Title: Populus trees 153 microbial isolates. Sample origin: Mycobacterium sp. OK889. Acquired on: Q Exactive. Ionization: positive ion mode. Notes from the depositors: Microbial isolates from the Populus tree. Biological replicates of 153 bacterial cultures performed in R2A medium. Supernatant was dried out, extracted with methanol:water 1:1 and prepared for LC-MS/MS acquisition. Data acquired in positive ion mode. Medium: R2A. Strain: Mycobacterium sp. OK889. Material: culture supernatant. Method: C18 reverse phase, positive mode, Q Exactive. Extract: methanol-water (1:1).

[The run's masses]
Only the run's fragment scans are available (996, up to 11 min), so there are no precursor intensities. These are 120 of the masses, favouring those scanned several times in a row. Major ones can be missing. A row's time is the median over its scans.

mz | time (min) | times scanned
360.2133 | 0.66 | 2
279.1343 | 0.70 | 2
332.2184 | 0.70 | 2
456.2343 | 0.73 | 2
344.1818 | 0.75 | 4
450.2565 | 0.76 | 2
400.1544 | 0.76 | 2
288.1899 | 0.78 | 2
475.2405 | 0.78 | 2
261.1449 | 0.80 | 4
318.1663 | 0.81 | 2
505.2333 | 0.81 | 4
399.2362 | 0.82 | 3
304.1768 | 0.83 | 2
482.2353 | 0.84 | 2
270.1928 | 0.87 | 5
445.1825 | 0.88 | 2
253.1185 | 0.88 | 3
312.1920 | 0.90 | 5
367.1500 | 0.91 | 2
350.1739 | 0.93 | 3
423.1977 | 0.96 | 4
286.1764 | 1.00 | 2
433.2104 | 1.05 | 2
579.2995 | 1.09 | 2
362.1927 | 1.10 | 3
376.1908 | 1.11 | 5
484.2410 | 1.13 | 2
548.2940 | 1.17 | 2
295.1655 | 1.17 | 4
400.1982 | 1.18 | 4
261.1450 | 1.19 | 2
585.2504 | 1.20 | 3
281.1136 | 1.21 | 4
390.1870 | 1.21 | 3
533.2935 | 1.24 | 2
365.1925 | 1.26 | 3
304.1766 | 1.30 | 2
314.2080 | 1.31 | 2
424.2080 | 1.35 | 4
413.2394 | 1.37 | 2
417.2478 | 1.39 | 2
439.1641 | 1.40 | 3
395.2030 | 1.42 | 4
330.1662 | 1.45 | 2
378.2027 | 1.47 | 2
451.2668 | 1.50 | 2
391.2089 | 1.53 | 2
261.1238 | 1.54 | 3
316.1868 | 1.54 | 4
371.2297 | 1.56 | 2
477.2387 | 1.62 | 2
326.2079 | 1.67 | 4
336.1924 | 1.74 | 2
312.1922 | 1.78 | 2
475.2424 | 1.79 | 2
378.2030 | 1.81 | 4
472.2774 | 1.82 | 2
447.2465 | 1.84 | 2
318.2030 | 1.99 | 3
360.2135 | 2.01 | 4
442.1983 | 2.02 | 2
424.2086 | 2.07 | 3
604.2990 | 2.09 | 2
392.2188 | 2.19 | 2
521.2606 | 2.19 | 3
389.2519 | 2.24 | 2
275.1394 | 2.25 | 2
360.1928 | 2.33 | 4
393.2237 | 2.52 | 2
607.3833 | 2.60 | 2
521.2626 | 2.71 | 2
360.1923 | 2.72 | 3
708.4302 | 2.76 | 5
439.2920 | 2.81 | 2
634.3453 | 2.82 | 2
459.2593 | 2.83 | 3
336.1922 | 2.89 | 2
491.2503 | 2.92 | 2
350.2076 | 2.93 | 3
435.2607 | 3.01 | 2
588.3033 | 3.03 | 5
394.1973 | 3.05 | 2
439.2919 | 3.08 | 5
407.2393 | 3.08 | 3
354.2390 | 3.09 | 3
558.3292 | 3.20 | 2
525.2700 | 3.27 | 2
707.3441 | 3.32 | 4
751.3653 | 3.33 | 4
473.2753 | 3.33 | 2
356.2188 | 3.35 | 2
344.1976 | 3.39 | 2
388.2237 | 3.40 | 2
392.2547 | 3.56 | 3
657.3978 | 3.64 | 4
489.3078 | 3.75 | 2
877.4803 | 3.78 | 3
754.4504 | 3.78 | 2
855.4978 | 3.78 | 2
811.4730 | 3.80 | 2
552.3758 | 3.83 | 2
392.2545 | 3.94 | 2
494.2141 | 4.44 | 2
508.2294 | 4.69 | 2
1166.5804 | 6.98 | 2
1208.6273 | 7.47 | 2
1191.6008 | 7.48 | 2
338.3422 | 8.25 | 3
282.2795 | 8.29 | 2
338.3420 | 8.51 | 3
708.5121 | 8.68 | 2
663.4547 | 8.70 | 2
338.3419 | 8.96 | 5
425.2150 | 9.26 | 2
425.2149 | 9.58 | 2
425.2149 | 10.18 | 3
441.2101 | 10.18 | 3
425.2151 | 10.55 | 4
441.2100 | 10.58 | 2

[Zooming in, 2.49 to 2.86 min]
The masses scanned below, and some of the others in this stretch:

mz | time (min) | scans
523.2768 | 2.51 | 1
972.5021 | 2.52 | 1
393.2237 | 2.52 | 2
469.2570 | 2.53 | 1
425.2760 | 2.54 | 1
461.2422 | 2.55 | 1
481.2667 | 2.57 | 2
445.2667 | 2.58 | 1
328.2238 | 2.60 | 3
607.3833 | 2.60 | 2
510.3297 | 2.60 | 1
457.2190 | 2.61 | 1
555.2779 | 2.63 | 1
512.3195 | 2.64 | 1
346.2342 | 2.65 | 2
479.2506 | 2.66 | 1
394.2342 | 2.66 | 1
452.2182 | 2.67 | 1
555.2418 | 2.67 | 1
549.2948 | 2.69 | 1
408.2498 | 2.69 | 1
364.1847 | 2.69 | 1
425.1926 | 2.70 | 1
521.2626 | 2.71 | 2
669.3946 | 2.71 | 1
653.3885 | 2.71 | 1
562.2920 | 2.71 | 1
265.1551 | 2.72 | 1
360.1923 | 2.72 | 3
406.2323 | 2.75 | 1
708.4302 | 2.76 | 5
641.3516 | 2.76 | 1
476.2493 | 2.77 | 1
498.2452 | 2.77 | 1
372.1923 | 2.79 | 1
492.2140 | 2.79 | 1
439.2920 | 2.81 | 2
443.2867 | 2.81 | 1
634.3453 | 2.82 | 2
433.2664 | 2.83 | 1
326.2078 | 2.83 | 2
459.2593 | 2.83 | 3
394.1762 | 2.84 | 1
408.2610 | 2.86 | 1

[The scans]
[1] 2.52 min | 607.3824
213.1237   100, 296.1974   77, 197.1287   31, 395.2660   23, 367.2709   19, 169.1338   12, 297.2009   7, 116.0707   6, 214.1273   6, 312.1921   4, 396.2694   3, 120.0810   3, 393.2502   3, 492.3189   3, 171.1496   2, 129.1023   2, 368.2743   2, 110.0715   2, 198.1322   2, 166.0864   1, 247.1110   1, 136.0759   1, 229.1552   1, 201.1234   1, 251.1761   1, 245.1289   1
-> [M+H]+ of C30H50N6O7; a weak lead is CC(C)C(NC(=O)C1CCCN1)C(=O)NC(C(=O)NC(C(=O)N1CCCC1C(=O)N1CCCC1C(=O)O)C(C)C)C(C)C or something close to it.
Peak assignments:
  395.2660: C20H35N4O4+
  312.1921: C15H26N3O4+
  296.1974: C15H26N3O3+
  213.1237: C10H17N2O3+
  197.1287: C10H17N2O2+
  169.1338: C9H17N2O+
  116.0707: C5H10NO2+

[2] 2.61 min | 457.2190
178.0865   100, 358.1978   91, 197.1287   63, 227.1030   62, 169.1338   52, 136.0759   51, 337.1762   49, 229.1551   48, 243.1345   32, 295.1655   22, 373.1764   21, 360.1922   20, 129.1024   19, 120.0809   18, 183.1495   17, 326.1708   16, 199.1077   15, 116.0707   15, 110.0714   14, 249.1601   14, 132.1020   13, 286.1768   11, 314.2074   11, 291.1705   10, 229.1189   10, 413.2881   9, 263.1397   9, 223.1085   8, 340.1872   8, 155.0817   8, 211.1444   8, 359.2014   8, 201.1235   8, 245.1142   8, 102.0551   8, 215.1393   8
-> Likely formula C21H32N2O9 ([M+H]+, ion C21H33N2O9+). This scan alone may not settle the call.
Peak assignments:
  373.1764: C20H25N2O5+
  358.1978: C18H30O7+•
  337.1762: C17H25N2O5+
  295.1655: C15H23N2O4+
  291.1705: C16H23N2O3+
  263.1397: C14H19N2O3+
  249.1601: C14H21N2O2+
  245.1142: C10H17N2O5+
  243.1345: C11H19N2O4+
  229.1551: C11H21N2O3+
  229.1189: C10H17N2O4+
  227.1030: C10H15N2O4+
  223.1085: C11H15N2O3+
  215.1393: C10H19N2O3+
  211.1444: C11H19N2O2+
  201.1235: C9H17N2O3+
  199.1077: C9H15N2O3+
  197.1287: C10H17N2O2+
  183.1495: C10H19N2O+
  178.0865: C10H12NO2+
  169.1338: C9H17N2O+
  155.0817: C7H11N2O2+
  132.1020: C6H14NO2+
  116.0707: C5H10NO2+
  102.0551: C4H8NO2+

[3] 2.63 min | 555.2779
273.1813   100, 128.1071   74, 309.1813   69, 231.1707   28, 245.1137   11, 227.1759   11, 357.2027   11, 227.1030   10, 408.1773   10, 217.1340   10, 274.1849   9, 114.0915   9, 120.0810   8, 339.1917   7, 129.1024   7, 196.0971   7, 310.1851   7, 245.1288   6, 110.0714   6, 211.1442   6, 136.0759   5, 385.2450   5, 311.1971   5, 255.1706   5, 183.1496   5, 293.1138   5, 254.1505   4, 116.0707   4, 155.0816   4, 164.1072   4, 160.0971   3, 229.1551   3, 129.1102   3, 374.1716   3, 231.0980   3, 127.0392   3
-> Fragments with one fitting formula: 128.1071 C7H14NO+, 114.0915 C6H12NO+, 110.0714 C5H8N3+. Candidate ion formulas, none certain: C24H39N6O9+, score 0.15. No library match.

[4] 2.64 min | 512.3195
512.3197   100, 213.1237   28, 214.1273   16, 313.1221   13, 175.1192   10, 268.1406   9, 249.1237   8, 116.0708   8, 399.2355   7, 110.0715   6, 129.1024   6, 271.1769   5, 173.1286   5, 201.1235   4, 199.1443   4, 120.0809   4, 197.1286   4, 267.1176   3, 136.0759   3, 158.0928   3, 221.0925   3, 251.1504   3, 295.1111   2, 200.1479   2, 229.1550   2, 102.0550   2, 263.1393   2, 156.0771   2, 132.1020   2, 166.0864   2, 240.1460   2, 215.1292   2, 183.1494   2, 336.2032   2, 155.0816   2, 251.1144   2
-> Likely formula C23H41N7O6 ([M+H]+, ion C23H42N7O6+).
Peak assignments:
  512.3197: C23H42N7O6+ precursor
  399.2355: C17H31N6O5+
  336.2032: C16H26N5O3+
  271.1769: C12H23N4O3+
  268.1406: C11H18N5O3+
  263.1393: C14H19N2O3+
  251.1504: C12H19N4O2+
  251.1144: C11H15N4O3+
  249.1237: C13H17N2O3+
  240.1460: C10H18N5O2+
  229.1550: C11H21N2O3+
  221.0925: C11H13N2O3+
  213.1237: C10H17N2O3+
  201.1235: C9H17N2O3+
  199.1443: C10H19N2O2+
  197.1286: C10H17N2O2+
  183.1494: C10H19N2O+
  175.1192: C6H15N4O2+
  173.1286: C8H17N2O2+
  166.0864: C9H12NO2+
  158.0928: C6H12N3O2+
  156.0771: C6H10N3O2+
  155.0816: C7H11N2O2+
  132.1020: C6H14NO2+
  116.0708: C5H10NO2+
  110.0715: C5H8N3+
  102.0550: C4H8NO2+

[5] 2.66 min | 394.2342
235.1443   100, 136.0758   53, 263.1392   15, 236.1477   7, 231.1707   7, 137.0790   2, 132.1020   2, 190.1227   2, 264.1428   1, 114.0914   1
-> Likely formula C20H31N3O5 ([M+H]+, ion C20H32N3O5+).
Peak assignments:
  263.1392: C14H19N2O3+
  235.1443: C13H19N2O2+
  231.1707: C11H23N2O3+
Chance of each structure for C20H31N3O5 [M+H]+:
  Tyr-Val-Leu, CC(C)CC(NC(=O)C(NC(=O)C(N)Cc1ccc(O)cc1)C(C)C)C(=O)O, p=11%
  Tyr-Val-Ile, CCC(C)C(NC(=O)C(NC(=O)C(N)Cc1ccc(O)cc1)C(C)C)C(=O)O, p=7%
  none of these, p=82%

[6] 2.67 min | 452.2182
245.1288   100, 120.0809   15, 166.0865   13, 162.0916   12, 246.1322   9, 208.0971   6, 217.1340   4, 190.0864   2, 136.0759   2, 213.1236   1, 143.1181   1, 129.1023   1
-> Tentative composition C25H30N3O5+.
Peak assignments:
  245.1288: C14H17N2O2+
  217.1340: C13H17N2O+
  208.0971: C11H14NO3+
  166.0865: C9H12NO2+
  162.0916: C10H12NO+

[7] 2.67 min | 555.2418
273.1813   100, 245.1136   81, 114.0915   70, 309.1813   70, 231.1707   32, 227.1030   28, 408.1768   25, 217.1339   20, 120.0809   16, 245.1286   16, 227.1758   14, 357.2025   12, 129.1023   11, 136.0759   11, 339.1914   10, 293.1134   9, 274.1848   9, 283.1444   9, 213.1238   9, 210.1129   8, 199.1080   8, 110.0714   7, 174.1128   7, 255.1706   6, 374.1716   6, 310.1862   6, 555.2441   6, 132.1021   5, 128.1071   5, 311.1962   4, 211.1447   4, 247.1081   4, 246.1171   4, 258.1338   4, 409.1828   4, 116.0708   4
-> Fragments with one fitting formula: 174.1128 C8H16NO3+, 132.1021 C6H14NO2+, 114.0915 C6H12NO+, 110.0714 C5H8N3+. Candidate ion formulas, none certain: C22H39N2O14+, score 0.10. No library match.

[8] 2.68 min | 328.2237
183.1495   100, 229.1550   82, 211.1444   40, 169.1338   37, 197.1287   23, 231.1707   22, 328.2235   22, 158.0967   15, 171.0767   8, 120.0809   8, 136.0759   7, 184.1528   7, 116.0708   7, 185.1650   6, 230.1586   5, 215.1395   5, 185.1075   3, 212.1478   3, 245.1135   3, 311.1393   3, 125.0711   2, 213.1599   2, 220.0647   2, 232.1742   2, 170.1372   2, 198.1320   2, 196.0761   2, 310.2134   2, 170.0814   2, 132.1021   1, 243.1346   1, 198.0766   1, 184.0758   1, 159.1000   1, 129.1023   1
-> Likely formula C16H29N3O4 ([M+H]+, ion C16H30N3O4+).
Peak assignments:
  328.2235: C16H30N3O4+ precursor
  231.1707: C11H23N2O3+
  229.1550: C11H21N2O3+
  215.1395: C10H19N2O3+
  211.1444: C11H19N2O2+
  197.1287: C10H17N2O2+
  185.1650: C10H21N2O+
  183.1495: C10H19N2O+
  171.0767: C7H11N2O3+
  169.1338: C9H17N2O+
  158.0967: C11H12N+
  116.0708: C5H10NO2+
Chance of each structure for C16H29N3O4 [M+H]+:
  Diprotin B, CC(C)CC(NC(=O)C1CCCN1C(=O)C(N)C(C)C)C(=O)O, p=19%
  CCC(C)C(NC(=O)C1CCCN1C(=O)C(N)C(C)C)C(=O)O, p=9%
  none of these, p=72%

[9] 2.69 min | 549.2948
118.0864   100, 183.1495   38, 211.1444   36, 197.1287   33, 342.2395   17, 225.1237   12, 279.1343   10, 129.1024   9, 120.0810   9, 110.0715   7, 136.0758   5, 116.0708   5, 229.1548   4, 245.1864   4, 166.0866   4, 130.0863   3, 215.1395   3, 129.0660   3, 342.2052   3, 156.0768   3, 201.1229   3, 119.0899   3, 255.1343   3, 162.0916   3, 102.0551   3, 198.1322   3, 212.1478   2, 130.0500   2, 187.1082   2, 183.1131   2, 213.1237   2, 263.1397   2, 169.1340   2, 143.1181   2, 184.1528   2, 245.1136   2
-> Fragments with one fitting formula: 118.0864 C5H12NO2+, 110.0715 C5H8N3+. No confident formula. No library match.

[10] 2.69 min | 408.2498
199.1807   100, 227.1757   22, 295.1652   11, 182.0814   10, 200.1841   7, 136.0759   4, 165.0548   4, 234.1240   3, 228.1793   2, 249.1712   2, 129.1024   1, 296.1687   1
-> [M+H]+ of C21H33N3O5; a weak lead is Ile-Leu-Tyr, CCC(C)C(N)C(=O)NC(CC(C)C)C(=O)NC(Cc1ccc(O)cc1)C(=O)O or something close to it. Class: Polypeptides.
Peak assignments:
  295.1652: C15H23N2O4+
  227.1757: C12H23N2O2+
  199.1807: C11H23N2O+
  182.0814: C9H12NO3+

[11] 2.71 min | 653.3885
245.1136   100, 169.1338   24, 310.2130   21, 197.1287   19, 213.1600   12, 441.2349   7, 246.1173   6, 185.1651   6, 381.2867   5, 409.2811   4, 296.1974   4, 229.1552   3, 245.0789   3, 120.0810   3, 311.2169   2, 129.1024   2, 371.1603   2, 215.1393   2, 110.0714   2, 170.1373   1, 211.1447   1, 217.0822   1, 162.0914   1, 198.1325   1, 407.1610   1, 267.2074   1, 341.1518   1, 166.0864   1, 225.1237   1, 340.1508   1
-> [M+H]+ of C31H52N6O9; a weak lead is CC(C)CC(NC(=O)C(N)C(C)C)C(=O)N1CCCC1C(=O)NC(C(=O)N1CCCC1C(=O)NC(CCC(=O)O)C(=O)O)C(C)C or something close to it.
Peak assignments:
  441.2349: C20H33N4O7+
  310.2130: C16H28N3O3+
  245.1136: C10H17N2O5+
  213.1600: C11H21N2O2+
  197.1287: C10H17N2O2+
  185.1651: C10H21N2O+
  169.1338: C9H17N2O+

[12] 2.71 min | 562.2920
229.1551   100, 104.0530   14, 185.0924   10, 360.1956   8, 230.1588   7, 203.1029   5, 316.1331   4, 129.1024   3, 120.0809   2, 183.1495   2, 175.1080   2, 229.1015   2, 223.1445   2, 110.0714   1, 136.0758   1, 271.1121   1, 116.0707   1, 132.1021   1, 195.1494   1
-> Likely formula C24H43N5O8S ([M+H]+, ion C24H44N5O8S+).
Peak assignments:
  360.1956: C16H30N3O4S+
  316.1331: C13H22N3O4S+
  229.1551: C11H21N2O3+
  203.1029: C8H15N2O4+
  185.0924: C8H13N2O3+
  104.0530: C4H10NS+

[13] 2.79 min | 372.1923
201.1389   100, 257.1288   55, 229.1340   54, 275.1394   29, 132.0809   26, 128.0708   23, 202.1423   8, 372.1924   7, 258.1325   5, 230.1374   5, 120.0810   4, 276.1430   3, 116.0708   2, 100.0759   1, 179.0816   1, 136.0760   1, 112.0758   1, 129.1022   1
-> Likely formula C20H25N3O4 ([M+H]+, ion C20H26N3O4+).
Peak assignments:
  372.1924: C20H26N3O4+ precursor
  275.1394: C15H19N2O3+
  257.1288: C15H17N2O2+
  229.1340: C14H17N2O+
  201.1389: C13H17N2+
  132.0809: C9H10N+
  128.0708: C6H10NO2+

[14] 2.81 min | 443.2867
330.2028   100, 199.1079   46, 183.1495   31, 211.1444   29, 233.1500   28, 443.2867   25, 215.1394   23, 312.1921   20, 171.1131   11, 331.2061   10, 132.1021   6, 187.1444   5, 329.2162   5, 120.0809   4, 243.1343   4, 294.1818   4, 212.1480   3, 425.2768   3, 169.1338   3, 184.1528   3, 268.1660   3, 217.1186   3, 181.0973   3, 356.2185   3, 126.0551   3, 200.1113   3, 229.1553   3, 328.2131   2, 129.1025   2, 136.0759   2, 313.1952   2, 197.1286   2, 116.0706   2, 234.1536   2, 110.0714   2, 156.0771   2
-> Likely formula C21H38N4O6 ([M+H]+, ion C21H39N4O6+).
Peak assignments:
  443.2867: C21H39N4O6+ precursor
  330.2028: C15H28N3O5+
  312.1921: C15H26N3O4+
  243.1343: C11H19N2O4+
  233.1500: C10H21N2O4+
  215.1394: C10H19N2O3+
  211.1444: C11H19N2O2+
  199.1079: C9H15N2O3+
  187.1444: C9H19N2O2+
  183.1495: C10H19N2O+
  171.1131: C8H15N2O2+
  132.1021: C6H14NO2+

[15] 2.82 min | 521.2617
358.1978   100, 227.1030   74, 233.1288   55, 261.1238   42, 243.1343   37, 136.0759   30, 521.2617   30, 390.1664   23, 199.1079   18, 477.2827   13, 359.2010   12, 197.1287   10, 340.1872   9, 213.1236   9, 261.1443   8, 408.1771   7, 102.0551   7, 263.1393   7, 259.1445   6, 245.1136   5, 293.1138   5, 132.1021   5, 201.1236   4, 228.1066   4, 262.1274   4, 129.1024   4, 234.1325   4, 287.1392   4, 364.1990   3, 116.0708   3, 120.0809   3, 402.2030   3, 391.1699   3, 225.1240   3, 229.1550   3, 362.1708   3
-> Likely formula C25H36N4O8 ([M+H]+, ion C25H37N4O8+).
Peak assignments:
  521.2617: C25H37N4O8+ precursor
  408.1771: C19H26N3O7+
  390.1664: C19H24N3O6+
  358.1978: C16H28N3O6+
  340.1872: C16H26N3O5+
  293.1138: C14H17N2O5+
  263.1393: C14H19N2O3+
  261.1443: C11H21N2O5+
  261.1238: C14H17N2O3+
  259.1445: C15H19N2O2+
  245.1136: C10H17N2O5+
  243.1343: C11H19N2O4+
  233.1288: C13H17N2O2+
  227.1030: C10H15N2O4+
  213.1236: C10H17N2O3+
  201.1236: C9H17N2O3+
  199.1079: C9H15N2O3+
  197.1287: C10H17N2O2+
  132.1021: C6H14NO2+
  102.0551: C4H8NO2+

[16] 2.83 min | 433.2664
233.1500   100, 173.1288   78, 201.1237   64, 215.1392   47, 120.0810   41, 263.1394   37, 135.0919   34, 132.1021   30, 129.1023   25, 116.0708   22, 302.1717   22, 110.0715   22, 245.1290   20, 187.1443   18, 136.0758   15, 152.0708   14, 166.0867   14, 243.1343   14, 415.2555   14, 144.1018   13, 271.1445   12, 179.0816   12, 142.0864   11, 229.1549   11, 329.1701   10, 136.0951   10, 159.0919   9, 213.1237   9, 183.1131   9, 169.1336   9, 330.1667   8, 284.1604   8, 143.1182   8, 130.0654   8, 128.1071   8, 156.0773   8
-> Likely formula C19H36N4O7 ([M+H]+, ion C19H37N4O7+).
Peak assignments:
  415.2555: C19H35N4O6+
  330.1667: C14H24N3O6+
  329.1701: C15H25N2O6+
  302.1717: C13H24N3O5+
  284.1604: C13H22N3O4+
  271.1445: C16H19N2O2+
  243.1343: C11H19N2O4+
  233.1500: C10H21N2O4+
  229.1549: C11H21N2O3+
  215.1392: C10H19N2O3+
  213.1237: C10H17N2O3+
  201.1237: C9H17N2O3+
  187.1443: C9H19N2O2+
  183.1131: C9H15N2O2+
  179.0816: C9H11N2O2+
  173.1288: C8H17N2O2+
  169.1336: C9H17N2O+
  166.0867: C9H12NO2+
  159.0919: C10H11N2+
  156.0773: C6H10N3O2+
  152.0708: C8H10NO2+
  144.1018: C7H14NO2+
  143.1182: C7H15N2O+
  142.0864: C7H12NO2+
  135.0919: C8H11N2+
  132.1021: C6H14NO2+
  130.0654: C9H8N+
  128.1071: C7H14NO+
  116.0708: C5H10NO2+
  110.0715: C5H8N3+

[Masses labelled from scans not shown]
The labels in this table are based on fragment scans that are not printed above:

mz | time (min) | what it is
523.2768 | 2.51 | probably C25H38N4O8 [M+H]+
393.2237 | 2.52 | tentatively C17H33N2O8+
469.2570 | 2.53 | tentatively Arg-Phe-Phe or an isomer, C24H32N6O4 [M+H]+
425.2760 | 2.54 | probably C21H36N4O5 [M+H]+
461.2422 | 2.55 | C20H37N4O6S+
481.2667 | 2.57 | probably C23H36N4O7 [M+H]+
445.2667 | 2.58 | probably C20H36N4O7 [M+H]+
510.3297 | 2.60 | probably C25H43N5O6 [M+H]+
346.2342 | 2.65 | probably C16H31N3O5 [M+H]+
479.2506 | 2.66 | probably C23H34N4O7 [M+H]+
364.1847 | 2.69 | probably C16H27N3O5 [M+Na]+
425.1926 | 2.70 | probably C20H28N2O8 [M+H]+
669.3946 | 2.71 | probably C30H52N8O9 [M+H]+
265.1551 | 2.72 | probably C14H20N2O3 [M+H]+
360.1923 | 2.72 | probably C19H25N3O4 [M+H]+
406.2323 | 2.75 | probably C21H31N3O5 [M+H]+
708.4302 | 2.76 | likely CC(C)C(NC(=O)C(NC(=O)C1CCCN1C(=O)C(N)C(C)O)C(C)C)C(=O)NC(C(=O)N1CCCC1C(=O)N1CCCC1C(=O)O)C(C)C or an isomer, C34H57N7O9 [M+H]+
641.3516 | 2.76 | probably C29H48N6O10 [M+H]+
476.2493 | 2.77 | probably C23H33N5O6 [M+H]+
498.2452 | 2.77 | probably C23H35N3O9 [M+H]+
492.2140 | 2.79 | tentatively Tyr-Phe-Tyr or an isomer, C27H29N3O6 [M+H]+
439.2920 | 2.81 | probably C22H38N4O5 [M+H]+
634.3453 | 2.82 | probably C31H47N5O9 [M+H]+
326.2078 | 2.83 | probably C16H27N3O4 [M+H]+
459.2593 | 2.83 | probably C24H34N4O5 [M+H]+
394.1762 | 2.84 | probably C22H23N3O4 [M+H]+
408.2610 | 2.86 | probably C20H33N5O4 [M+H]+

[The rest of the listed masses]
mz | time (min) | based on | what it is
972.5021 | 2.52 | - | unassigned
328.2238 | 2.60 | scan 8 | probably C16H29N3O4 [M+H]+
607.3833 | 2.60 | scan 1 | tentatively CC(C)C(NC(=O)C1CCCN1)C(=O)NC(C(=O)NC(C(=O)N1CCCC1C(=O)N1CCCC1C(=O)O)C(C)C)C(C)C or an isomer, C30H50N6O7 [M+H]+
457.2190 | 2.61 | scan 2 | probably C21H32N2O9 [M+H]+
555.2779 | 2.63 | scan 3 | unassigned
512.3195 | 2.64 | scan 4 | probably C23H41N7O6 [M+H]+
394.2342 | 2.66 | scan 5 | probably C20H31N3O5 [M+H]+
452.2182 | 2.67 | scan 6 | tentatively C25H30N3O5+
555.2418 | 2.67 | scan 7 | unassigned
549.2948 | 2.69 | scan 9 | unassigned
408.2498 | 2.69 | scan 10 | tentatively Ile-Leu-Tyr or an isomer, C21H33N3O5 [M+H]+
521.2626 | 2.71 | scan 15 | probably C25H36N4O8 [M+H]+
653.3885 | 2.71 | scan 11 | tentatively CC(C)CC(NC(=O)C(N)C(C)C)C(=O)N1CCCC1C(=O)NC(C(=O)N1CCCC1C(=O)NC(CCC(=O)O)C(=O)O)C(C)C or an isomer, C31H52N6O9 [M+H]+
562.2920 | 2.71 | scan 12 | probably C24H43N5O8S [M+H]+
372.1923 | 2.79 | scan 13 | probably C20H25N3O4 [M+H]+
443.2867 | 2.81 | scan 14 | probably C21H38N4O6 [M+H]+
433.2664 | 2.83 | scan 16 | probably C19H36N4O7 [M+H]+